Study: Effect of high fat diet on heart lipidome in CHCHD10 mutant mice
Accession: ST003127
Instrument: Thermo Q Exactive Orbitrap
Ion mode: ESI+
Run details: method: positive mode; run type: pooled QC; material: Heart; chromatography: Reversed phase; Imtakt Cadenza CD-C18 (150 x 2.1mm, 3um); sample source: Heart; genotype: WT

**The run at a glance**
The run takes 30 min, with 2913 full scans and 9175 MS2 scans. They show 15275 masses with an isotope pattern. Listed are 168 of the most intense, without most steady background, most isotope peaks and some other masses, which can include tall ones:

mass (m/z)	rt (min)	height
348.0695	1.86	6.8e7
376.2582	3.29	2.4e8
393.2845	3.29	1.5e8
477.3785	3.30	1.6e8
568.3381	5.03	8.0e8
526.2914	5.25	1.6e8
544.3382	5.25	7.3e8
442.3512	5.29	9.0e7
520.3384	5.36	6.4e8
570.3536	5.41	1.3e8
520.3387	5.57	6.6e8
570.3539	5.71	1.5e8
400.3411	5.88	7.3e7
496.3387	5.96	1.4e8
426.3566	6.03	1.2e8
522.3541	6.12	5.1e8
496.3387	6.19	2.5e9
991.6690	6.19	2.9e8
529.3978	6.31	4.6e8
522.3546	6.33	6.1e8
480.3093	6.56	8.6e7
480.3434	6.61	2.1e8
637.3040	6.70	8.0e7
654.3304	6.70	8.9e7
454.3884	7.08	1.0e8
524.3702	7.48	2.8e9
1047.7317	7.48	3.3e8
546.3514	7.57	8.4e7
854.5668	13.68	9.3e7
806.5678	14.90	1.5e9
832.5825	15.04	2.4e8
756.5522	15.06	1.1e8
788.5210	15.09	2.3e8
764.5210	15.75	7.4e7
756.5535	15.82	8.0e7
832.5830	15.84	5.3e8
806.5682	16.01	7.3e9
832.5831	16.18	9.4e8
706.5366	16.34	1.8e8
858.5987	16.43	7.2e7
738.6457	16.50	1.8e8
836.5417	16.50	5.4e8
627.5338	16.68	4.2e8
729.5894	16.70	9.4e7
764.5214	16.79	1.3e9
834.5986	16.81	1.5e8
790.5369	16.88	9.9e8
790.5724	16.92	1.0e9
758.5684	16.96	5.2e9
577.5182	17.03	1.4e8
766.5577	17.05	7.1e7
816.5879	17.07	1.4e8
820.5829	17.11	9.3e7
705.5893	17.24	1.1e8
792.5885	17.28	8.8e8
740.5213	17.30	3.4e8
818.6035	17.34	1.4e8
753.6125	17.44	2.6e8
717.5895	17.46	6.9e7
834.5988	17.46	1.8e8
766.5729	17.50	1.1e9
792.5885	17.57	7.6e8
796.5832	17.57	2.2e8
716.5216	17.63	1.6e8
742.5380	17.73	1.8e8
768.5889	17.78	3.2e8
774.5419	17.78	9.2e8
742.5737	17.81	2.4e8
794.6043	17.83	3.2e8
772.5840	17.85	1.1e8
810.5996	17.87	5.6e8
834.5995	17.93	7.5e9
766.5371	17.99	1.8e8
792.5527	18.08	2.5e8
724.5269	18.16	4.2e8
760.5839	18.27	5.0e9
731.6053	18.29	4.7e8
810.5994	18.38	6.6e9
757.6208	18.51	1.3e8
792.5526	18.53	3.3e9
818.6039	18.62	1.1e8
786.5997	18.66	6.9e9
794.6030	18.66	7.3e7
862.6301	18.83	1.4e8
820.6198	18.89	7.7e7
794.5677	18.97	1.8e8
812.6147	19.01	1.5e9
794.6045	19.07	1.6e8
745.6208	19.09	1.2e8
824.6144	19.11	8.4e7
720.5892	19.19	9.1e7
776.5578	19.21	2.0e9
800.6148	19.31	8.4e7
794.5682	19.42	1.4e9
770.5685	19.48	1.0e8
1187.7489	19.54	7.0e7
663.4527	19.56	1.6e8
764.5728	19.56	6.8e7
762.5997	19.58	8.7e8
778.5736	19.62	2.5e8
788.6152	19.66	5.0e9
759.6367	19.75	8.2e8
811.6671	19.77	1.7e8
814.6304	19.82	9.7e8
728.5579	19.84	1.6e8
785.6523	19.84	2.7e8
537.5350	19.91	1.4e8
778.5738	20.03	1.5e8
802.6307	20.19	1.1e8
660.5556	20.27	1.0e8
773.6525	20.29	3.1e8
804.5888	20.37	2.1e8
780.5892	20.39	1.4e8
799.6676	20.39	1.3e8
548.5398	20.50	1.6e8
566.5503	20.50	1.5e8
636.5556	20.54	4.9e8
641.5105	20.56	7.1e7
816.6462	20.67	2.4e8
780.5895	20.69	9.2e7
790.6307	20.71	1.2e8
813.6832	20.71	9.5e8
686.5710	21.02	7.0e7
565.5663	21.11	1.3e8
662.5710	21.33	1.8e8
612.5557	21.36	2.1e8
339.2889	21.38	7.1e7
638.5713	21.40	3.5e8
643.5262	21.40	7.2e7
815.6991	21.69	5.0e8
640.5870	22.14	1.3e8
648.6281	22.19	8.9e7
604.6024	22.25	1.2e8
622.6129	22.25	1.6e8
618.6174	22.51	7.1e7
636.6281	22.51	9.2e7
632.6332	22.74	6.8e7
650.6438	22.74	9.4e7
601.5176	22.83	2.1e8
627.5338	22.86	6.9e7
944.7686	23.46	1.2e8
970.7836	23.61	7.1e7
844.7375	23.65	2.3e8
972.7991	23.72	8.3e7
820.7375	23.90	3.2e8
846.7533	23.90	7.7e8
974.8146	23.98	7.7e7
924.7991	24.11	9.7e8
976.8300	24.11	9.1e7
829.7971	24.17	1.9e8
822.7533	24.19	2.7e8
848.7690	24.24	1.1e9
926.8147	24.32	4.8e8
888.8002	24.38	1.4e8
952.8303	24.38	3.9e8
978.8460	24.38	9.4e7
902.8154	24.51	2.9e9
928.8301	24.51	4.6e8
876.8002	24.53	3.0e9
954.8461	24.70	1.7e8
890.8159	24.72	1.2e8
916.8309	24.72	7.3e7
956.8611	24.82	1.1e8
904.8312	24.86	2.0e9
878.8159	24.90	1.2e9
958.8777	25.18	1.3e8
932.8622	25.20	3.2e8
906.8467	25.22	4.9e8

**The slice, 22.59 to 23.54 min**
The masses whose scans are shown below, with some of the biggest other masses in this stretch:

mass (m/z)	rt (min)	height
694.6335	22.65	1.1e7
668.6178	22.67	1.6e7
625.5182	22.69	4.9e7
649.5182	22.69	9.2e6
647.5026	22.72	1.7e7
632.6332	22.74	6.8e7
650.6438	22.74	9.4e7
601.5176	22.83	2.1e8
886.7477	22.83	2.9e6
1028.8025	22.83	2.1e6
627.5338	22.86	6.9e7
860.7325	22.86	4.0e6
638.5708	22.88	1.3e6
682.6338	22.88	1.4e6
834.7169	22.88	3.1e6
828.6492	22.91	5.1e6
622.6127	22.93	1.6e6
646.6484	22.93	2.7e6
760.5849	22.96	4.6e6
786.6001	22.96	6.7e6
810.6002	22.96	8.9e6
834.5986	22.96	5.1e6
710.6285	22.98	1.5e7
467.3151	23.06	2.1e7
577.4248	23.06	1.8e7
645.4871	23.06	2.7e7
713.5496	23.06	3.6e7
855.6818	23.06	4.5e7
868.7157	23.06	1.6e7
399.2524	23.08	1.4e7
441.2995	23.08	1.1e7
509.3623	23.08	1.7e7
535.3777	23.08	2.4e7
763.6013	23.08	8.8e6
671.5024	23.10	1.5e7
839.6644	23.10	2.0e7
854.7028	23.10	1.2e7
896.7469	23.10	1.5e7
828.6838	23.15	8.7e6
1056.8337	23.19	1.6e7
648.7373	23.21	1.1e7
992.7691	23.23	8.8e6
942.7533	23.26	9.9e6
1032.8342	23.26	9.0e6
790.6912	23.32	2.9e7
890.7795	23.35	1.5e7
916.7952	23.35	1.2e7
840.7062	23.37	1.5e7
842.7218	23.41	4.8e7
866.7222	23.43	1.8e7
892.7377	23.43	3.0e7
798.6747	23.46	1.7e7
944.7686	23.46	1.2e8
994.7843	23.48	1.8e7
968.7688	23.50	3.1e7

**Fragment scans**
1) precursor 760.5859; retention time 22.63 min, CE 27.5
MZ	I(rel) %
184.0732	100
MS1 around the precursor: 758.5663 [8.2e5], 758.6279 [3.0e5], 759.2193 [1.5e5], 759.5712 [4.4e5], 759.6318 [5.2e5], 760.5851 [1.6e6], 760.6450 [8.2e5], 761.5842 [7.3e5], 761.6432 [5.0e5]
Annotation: [M+H]+ of PC 34:1, C42H82NO8P (rule-based lipid annotation). Sum composition; the individual chains are not resolved.

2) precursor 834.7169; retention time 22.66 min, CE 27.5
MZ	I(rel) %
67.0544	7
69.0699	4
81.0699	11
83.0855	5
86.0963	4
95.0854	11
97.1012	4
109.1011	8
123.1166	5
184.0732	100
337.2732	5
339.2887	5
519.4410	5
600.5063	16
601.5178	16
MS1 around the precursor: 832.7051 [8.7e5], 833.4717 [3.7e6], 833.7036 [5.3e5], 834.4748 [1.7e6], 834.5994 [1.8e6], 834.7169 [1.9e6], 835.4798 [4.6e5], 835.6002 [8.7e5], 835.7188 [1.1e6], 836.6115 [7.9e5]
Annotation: Low-mass fragments fit 109.1011 C8H13+, 95.0854 C7H11+, 81.0699 C6H9+, 67.0544 C5H7+. Formula: undetermined. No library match. The spectrum may be mixed.

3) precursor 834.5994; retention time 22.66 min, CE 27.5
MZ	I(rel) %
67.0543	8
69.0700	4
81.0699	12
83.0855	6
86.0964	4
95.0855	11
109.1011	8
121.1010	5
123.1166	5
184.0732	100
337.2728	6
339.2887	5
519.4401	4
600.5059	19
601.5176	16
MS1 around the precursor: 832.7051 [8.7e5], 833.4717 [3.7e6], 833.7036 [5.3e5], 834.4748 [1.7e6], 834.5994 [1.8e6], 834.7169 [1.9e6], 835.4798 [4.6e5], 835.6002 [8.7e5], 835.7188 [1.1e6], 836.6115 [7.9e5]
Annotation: Likely formula C48H84NO8P ([M+H]+, ion C48H85NO8P+). Class: Glycerophospholipids. The spectrum may be mixed.
Peaks: 67.0543 C5H7+ | 69.0700 C5H9+ | 81.0699 C6H9+ | 83.0855 C6H11+ | 86.0964 C5H12N+ | 95.0855 C7H11+ | 109.1011 C8H13+ | 121.1010 C9H13+ | 123.1166 C9H15+ | 337.2728 C21H37O3+ | 339.2887 C21H39O3+ | 519.4401 C33H59O4+ | 601.5176 C39H69O4+

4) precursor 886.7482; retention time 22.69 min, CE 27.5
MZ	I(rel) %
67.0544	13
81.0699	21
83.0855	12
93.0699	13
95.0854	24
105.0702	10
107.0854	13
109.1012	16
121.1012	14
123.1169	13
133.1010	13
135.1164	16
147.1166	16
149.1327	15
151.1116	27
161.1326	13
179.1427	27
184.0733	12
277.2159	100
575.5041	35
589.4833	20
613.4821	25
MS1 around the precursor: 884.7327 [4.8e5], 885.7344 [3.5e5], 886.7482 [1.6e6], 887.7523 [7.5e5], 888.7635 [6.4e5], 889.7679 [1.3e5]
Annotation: Best ion formula, uncertain: C55H100NO7+.
Peaks: 67.0544 C5H7+ | 81.0699 C6H9+ | 83.0855 C6H11+ | 93.0699 C7H9+ | 95.0854 C7H11+ | 105.0702 C8H9+ | 107.0854 C8H11+ | 109.1012 C8H13+ | 121.1012 C9H13+ | 123.1169 C9H15+ | 133.1010 C10H13+ | 135.1164 C10H15+ | 147.1166 C11H15+ | 149.1327 C11H17+ | 151.1116 C10H15O+ | 161.1326 C12H17+ | 179.1427 C12H19O+ | 277.2159 C18H29O2+ | 575.5041 C37H67O4+ | 589.4833 C37H65O5+ | 613.4821 C39H65O5+

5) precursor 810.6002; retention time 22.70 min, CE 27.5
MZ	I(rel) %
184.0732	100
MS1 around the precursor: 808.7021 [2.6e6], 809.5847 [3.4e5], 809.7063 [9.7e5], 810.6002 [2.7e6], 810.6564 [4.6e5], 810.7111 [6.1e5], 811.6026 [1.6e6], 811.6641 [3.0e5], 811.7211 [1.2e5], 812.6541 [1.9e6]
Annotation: [M+H]+ of PC 38:4, C46H84NO8P (rule-based lipid annotation).

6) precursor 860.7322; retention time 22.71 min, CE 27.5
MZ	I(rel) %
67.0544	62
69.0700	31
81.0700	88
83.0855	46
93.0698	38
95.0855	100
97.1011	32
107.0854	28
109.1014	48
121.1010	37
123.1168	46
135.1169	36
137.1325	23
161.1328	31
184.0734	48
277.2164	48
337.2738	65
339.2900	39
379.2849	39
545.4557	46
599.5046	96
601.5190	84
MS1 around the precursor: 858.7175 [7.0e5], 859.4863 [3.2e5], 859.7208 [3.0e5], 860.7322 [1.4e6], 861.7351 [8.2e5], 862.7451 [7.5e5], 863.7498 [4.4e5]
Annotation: Low-mass fragments fit 161.1328 C12H17+, 137.1325 C10H17+, 135.1169 C10H15+, 123.1168 C9H15+, 121.1010 C9H13+, 109.1014 C8H13+, 107.0854 C8H11+, 97.1011 C7H13+, 95.0855 C7H11+, 93.0698 C7H9+, 83.0855 C6H11+, 81.0700 C6H9+, 69.0700 C5H9+, 67.0544 C5H7+. Formula: undetermined. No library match. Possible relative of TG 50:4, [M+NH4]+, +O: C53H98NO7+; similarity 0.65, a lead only.

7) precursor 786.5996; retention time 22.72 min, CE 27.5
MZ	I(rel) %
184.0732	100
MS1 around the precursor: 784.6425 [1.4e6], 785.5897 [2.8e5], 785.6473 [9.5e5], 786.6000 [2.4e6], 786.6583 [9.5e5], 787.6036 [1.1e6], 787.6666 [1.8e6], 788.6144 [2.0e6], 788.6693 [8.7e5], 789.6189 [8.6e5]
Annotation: PC 36:2, C44H84NO8P, [M+H]+; phosphatidylcholine by its class-specific fragments. Sum composition; the individual chains are not resolved.

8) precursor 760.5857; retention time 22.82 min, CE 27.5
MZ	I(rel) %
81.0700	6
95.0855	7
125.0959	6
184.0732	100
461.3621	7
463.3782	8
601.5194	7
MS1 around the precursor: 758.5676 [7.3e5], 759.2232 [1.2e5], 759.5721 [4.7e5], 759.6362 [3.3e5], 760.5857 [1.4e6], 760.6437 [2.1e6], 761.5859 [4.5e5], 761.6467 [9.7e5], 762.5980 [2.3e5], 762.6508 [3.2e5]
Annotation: [M+H]+ of C42H82NO8P; a weak lead is PE-NMe(20:1(11Z)/16:0), CCCCCCCCC=CCCCCCCCCCC(=O)OCC(COP(=O)(O)OCCNC)OC(=O)CCCCCCCCCCCCCCC or something close to it. Class: Glycerophospholipids. The spectrum may be mixed.
Peaks: 81.0700 C6H9+ | 95.0855 C7H11+ | 125.0959 C8H13O+ | 463.3782 C29H51O4+ | 601.5194 C39H69O4+

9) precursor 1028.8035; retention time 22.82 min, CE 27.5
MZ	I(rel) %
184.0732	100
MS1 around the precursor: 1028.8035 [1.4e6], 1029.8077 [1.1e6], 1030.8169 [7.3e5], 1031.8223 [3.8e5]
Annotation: Probably PC 54:7, C62H110NO8P, as [M+H]+.

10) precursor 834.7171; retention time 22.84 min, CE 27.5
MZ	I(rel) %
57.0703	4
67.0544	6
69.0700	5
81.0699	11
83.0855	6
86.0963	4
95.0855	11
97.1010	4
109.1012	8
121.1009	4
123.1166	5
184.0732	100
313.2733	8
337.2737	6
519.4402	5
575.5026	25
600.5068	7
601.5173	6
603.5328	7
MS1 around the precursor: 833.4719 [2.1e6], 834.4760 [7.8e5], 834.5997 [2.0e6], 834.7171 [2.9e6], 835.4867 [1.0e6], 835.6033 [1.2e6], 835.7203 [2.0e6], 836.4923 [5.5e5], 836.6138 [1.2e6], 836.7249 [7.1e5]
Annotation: Low-mass fragments fit 123.1166 C9H15+, 109.1012 C8H13+, 95.0855 C7H11+, 83.0855 C6H11+, 81.0699 C6H9+, 67.0544 C5H7+. Formula: undetermined. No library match.

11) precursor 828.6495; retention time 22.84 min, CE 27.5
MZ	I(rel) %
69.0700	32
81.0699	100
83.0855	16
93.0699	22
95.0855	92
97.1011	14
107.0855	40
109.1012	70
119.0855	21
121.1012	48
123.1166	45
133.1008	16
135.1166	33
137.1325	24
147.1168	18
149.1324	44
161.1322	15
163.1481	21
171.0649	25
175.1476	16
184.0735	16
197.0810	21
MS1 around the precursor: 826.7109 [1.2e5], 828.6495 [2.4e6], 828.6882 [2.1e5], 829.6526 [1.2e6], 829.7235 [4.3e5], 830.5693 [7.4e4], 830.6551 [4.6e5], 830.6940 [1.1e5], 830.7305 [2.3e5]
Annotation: Low-mass fragments fit 163.1481 C12H19+, 161.1322 C12H17+, 149.1324 C11H17+, 147.1168 C11H15+, 137.1325 C10H17+, 135.1166 C10H15+, 133.1008 C10H13+, 123.1166 C9H15+, 121.1012 C9H13+, 119.0855 C9H11+, 109.1012 C8H13+, 107.0855 C8H11+, 97.1011 C7H13+, 95.0855 C7H11+, 93.0699 C7H9+, 83.0855 C6H11+, 81.0699 C6H9+, 69.0700 C5H9+. Formula: undetermined. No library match.

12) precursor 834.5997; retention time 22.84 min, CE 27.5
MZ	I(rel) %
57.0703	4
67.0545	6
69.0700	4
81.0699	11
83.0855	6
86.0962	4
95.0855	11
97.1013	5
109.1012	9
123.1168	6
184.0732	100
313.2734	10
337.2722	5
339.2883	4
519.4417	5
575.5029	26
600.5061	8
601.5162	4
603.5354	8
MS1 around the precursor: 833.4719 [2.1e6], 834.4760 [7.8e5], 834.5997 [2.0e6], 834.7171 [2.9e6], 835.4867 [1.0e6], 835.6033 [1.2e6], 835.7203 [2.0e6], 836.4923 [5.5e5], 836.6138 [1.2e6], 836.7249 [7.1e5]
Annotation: Likely formula C48H84NO8P ([M+H]+, ion C48H85NO8P+). Class: Glycerophospholipids. The spectrum may be mixed.
Peaks: 57.0703 C4H9+ | 67.0545 C5H7+ | 69.0700 C5H9+ | 81.0699 C6H9+ | 83.0855 C6H11+ | 86.0962 C5H12N+ | 95.0855 C7H11+ | 97.1013 C7H13+ | 109.1012 C8H13+ | 123.1168 C9H15+ | 313.2734 C19H37O3+ | 337.2722 C21H37O3+ | 339.2883 C21H39O3+ | 519.4417 C33H59O4+ | 575.5029 C37H67O4+ | 601.5162 C39H69O4+ | 603.5354 C39H71O4+

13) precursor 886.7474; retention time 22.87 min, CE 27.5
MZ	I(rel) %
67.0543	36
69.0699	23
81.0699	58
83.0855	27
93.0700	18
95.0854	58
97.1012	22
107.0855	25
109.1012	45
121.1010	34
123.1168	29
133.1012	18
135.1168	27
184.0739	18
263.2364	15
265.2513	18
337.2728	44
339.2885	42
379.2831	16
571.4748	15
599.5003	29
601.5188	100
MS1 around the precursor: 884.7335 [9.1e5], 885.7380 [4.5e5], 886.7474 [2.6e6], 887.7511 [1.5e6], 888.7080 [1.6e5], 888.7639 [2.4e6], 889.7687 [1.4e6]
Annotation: Likely formula C55H96O7 ([M+NH4]+, ion C55H100NO7+). Class: Glycerolipids.
Peaks: 67.0543 C5H7+ | 69.0699 C5H9+ | 81.0699 C6H9+ | 83.0855 C6H11+ | 93.0700 C7H9+ | 95.0854 C7H11+ | 97.1012 C7H13+ | 107.0855 C8H11+ | 109.1012 C8H13+ | 121.1010 C9H13+ | 123.1168 C9H15+ | 133.1012 C10H13+ | 135.1168 C10H15+ | 263.2364 C18H31O+ | 265.2513 C18H33O+ | 337.2728 C21H37O3+ | 339.2885 C21H39O3+ | 379.2831 C23H39O4+ | 599.5003 C39H67O4+ | 601.5188 C39H69O4+

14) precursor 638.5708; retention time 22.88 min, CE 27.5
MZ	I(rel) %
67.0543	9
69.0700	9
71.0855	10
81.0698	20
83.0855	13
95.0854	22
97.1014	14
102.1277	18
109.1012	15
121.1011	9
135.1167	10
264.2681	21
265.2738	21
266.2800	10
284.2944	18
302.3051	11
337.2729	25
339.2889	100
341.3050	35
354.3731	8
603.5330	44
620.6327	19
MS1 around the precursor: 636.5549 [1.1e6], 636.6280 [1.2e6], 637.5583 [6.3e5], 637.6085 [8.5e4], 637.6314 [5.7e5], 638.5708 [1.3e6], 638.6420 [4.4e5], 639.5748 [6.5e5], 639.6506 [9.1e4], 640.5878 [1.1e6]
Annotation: Ion formula C39H76NO5+; adduct and structure open. Class: Glycerolipids.
Peaks: 67.0543 C5H7+ | 69.0700 C5H9+ | 71.0855 C5H11+ | 81.0698 C6H9+ | 83.0855 C6H11+ | 95.0854 C7H11+ | 97.1014 C7H13+ | 109.1012 C8H13+ | 121.1011 C9H13+ | 135.1167 C10H15+ | 264.2681 C18H34N+ | 284.2944 C18H38NO+ | 302.3051 C18H40NO2+ | 337.2729 C21H37O3+ | 339.2889 C21H39O3+ | 341.3050 C21H41O3+ | 354.3731 C23H48NO+ | 603.5330 C39H71O4+

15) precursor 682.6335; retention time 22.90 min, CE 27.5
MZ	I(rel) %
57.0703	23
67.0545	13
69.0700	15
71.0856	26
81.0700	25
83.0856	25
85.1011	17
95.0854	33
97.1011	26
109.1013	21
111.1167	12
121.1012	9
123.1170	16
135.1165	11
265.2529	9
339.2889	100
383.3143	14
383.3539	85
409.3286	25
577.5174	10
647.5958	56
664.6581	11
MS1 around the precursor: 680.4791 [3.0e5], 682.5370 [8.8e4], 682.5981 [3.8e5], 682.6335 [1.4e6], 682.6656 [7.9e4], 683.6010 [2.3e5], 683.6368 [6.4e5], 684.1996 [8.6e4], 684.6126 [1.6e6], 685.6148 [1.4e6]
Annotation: DG 18:1_21:0, C42H80O5, [M+NH4]+; diacylglycerol by its class-specific fragments.
Peaks: 57.0703 C4H9+ | 67.0545 C5H7+ | 69.0700 C5H9+ | 71.0856 C5H11+ | 81.0700 C6H9+ | 83.0856 C6H11+ | 85.1011 C6H13+ | 95.0854 C7H11+ | 97.1011 C7H13+ | 109.1013 C8H13+ | 111.1167 C8H15+ | 121.1012 C9H13+ | 123.1170 C9H15+ | 135.1165 C10H15+ | 265.2529 C18H33O+ | 339.2889 C21H39O3+ | 383.3143 C23H43O4+ | 647.5958 C42H79O4+

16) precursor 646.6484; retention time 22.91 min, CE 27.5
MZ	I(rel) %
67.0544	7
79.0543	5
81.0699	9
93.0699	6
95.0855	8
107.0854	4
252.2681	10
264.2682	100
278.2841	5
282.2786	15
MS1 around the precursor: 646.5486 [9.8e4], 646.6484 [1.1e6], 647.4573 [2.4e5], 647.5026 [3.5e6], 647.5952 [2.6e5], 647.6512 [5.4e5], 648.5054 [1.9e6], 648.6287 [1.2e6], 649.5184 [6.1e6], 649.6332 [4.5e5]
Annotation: Fragments are those of a ceramide. Mass fits Cer 18:1;O2/25:0, C43H85NO3, as [M+H-H2O]+. Double-bond positions are not determined.
Peaks: 67.0544 C5H7+ | 79.0543 C6H7+ | 81.0699 C6H9+ | 93.0699 C7H9+ | 95.0855 C7H11+ | 107.0854 C8H11+ | 252.2681 C17H34N+ | 264.2682 C18H34N+ | 278.2841 C19H36N+ | 282.2786 C18H36NO+

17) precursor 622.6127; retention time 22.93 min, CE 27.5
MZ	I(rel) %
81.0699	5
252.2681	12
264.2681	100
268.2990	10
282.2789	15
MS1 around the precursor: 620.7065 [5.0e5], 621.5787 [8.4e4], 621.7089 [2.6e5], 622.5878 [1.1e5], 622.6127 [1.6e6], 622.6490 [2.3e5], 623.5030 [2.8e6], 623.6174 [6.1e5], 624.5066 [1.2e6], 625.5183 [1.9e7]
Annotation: Fragments are those of a ceramide. Mass fits Cer 18:1;O2/22:0, C40H79NO3, as [M+H]+.
Peaks: 81.0699 C6H9+ | 252.2681 C17H34N+ | 264.2681 C18H34N+ | 268.2990 C18H38N+ | 282.2789 C18H36NO+

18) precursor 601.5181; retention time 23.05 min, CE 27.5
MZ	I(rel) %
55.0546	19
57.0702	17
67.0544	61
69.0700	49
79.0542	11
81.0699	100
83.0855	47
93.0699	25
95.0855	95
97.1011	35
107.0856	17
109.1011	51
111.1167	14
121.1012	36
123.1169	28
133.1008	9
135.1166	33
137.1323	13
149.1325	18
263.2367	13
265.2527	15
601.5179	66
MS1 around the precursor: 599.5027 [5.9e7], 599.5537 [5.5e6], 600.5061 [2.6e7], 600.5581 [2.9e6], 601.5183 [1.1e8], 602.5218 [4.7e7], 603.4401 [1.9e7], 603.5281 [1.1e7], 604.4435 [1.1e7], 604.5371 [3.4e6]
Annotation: Ion formula C39H69O4+; adduct and structure open. Class: Glycerolipids.
Peaks: 55.0546 C4H7+ | 57.0702 C4H9+ | 67.0544 C5H7+ | 69.0700 C5H9+ | 79.0542 C6H7+ | 81.0699 C6H9+ | 83.0855 C6H11+ | 93.0699 C7H9+ | 95.0855 C7H11+ | 97.1011 C7H13+ | 107.0856 C8H11+ | 109.1011 C8H13+ | 111.1167 C8H15+ | 121.1012 C9H13+ | 123.1169 C9H15+ | 133.1008 C10H13+ | 135.1166 C10H15+ | 137.1323 C10H17+ | 149.1325 C11H17+ | 263.2367 C18H31O+ | 265.2527 C18H33O+ | 601.5179 C39H69O4+ (precursor)

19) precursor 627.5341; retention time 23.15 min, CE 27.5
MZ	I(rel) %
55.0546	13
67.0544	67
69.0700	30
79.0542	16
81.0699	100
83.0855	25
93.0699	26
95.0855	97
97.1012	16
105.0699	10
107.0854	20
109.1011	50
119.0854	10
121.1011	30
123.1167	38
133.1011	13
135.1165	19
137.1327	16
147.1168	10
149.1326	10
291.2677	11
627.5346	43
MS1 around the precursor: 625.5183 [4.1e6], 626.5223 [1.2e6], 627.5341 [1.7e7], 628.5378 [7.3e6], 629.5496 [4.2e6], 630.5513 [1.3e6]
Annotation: Likely formula C41H72O5 ([M+H-H2O]+, ion C41H71O4+). Class: Glycerolipids.
Peaks: 55.0546 C4H7+ | 67.0544 C5H7+ | 69.0700 C5H9+ | 79.0542 C6H7+ | 81.0699 C6H9+ | 83.0855 C6H11+ | 93.0699 C7H9+ | 95.0855 C7H11+ | 97.1012 C7H13+ | 105.0699 C8H9+ | 107.0854 C8H11+ | 109.1011 C8H13+ | 119.0854 C9H11+ | 121.1011 C9H13+ | 123.1167 C9H15+ | 133.1011 C10H13+ | 135.1165 C10H15+ | 137.1327 C10H17+ | 147.1168 C11H15+ | 149.1326 C11H17+ | 291.2677 C20H35O+ | 627.5346 C41H71O4+ (precursor)

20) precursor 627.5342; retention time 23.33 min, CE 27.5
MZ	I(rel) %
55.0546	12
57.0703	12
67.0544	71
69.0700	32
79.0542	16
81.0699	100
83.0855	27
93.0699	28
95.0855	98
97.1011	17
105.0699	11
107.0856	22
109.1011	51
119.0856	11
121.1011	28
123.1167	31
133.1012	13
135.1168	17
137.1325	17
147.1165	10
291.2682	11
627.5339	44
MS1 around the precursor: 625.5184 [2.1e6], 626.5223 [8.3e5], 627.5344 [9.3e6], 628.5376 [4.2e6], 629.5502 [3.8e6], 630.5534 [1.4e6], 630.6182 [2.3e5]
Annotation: Best ion formula, uncertain: C41H71O4+. Class: Glycerolipids.
Peaks: 55.0546 C4H7+ | 57.0703 C4H9+ | 67.0544 C5H7+ | 69.0700 C5H9+ | 79.0542 C6H7+ | 81.0699 C6H9+ | 83.0855 C6H11+ | 93.0699 C7H9+ | 95.0855 C7H11+ | 97.1011 C7H13+ | 105.0699 C8H9+ | 107.0856 C8H11+ | 109.1011 C8H13+ | 119.0856 C9H11+ | 121.1011 C9H13+ | 123.1167 C9H15+ | 133.1012 C10H13+ | 135.1168 C10H15+ | 137.1325 C10H17+ | 147.1165 C11H15+ | 291.2682 C20H35O+ | 627.5339 C41H71O4+ (precursor)

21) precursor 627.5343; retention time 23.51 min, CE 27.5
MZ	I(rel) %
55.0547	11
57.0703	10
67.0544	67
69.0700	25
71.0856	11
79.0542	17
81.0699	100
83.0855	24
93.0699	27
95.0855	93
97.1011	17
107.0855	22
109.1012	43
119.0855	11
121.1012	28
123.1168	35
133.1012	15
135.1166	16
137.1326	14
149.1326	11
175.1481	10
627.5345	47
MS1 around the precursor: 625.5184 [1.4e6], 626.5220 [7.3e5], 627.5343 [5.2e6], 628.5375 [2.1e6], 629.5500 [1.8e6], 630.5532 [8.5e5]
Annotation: Best ion formula, uncertain: C41H71O4+. Class: Glycerolipids.
Peaks: 55.0547 C4H7+ | 57.0703 C4H9+ | 67.0544 C5H7+ | 69.0700 C5H9+ | 71.0856 C5H11+ | 79.0542 C6H7+ | 81.0699 C6H9+ | 83.0855 C6H11+ | 93.0699 C7H9+ | 95.0855 C7H11+ | 97.1011 C7H13+ | 107.0855 C8H11+ | 109.1012 C8H13+ | 119.0855 C9H11+ | 121.1012 C9H13+ | 123.1168 C9H15+ | 133.1012 C10H13+ | 135.1166 C10H15+ | 137.1326 C10H17+ | 149.1326 C11H17+ | 175.1481 C13H19+ | 627.5345 C41H71O4+ (precursor)

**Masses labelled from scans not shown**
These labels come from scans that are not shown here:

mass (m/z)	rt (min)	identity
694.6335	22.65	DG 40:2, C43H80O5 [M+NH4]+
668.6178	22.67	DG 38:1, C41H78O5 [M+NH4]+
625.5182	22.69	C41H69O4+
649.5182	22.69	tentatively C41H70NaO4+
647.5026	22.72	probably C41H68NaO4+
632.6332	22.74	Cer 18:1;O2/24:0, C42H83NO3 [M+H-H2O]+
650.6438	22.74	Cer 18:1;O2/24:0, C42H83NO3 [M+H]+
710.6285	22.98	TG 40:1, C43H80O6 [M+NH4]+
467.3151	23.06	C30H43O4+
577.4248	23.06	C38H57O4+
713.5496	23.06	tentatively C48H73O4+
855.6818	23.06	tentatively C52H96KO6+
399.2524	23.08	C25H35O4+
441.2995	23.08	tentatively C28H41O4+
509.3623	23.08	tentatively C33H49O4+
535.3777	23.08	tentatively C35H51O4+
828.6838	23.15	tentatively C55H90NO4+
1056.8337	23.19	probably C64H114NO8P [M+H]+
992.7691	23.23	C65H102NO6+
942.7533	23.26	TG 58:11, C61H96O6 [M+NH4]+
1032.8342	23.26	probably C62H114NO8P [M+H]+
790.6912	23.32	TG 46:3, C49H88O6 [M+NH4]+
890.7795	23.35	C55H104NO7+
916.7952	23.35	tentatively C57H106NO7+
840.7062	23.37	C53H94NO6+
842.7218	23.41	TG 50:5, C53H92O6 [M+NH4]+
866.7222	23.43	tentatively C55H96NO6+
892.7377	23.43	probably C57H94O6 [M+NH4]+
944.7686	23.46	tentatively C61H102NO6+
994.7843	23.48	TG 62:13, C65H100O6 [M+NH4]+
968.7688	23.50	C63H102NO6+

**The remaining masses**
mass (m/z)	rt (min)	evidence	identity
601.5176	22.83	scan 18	C39H69O4+
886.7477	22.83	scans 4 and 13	probably C55H96O7 [M+NH4]+
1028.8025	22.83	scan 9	likely PC 54:7, C62H110NO8P [M+H]+
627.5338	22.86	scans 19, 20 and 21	probably C41H72O5 [M+H-H2O]+
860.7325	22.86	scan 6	no label
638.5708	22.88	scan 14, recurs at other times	C39H76NO5+ (perhaps background, or a peak's tail)
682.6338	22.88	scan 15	DG 18:1_21:0, C42H80O5 [M+NH4]+
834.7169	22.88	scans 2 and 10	no label
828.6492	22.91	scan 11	no label
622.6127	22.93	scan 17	Cer 18:1;O2/22:0, C40H79NO3 [M+H]+
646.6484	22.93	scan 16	Cer 18:1;O2/25:0, C43H85NO3 [M+H-H2O]+
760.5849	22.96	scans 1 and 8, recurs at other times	PC 34:1, C42H82NO8P [M+H]+ (perhaps background, or a peak's tail)
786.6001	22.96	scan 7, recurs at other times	PC 36:2, C44H84NO8P [M+H]+ (perhaps background, or a peak's tail)
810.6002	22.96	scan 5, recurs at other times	PC 38:4, C46H84NO8P [M+H]+ (perhaps background, or a peak's tail)
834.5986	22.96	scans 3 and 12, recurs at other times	probably C48H84NO8P [M+H]+ (the spectrum may be mixed) (perhaps background, or a peak's tail)
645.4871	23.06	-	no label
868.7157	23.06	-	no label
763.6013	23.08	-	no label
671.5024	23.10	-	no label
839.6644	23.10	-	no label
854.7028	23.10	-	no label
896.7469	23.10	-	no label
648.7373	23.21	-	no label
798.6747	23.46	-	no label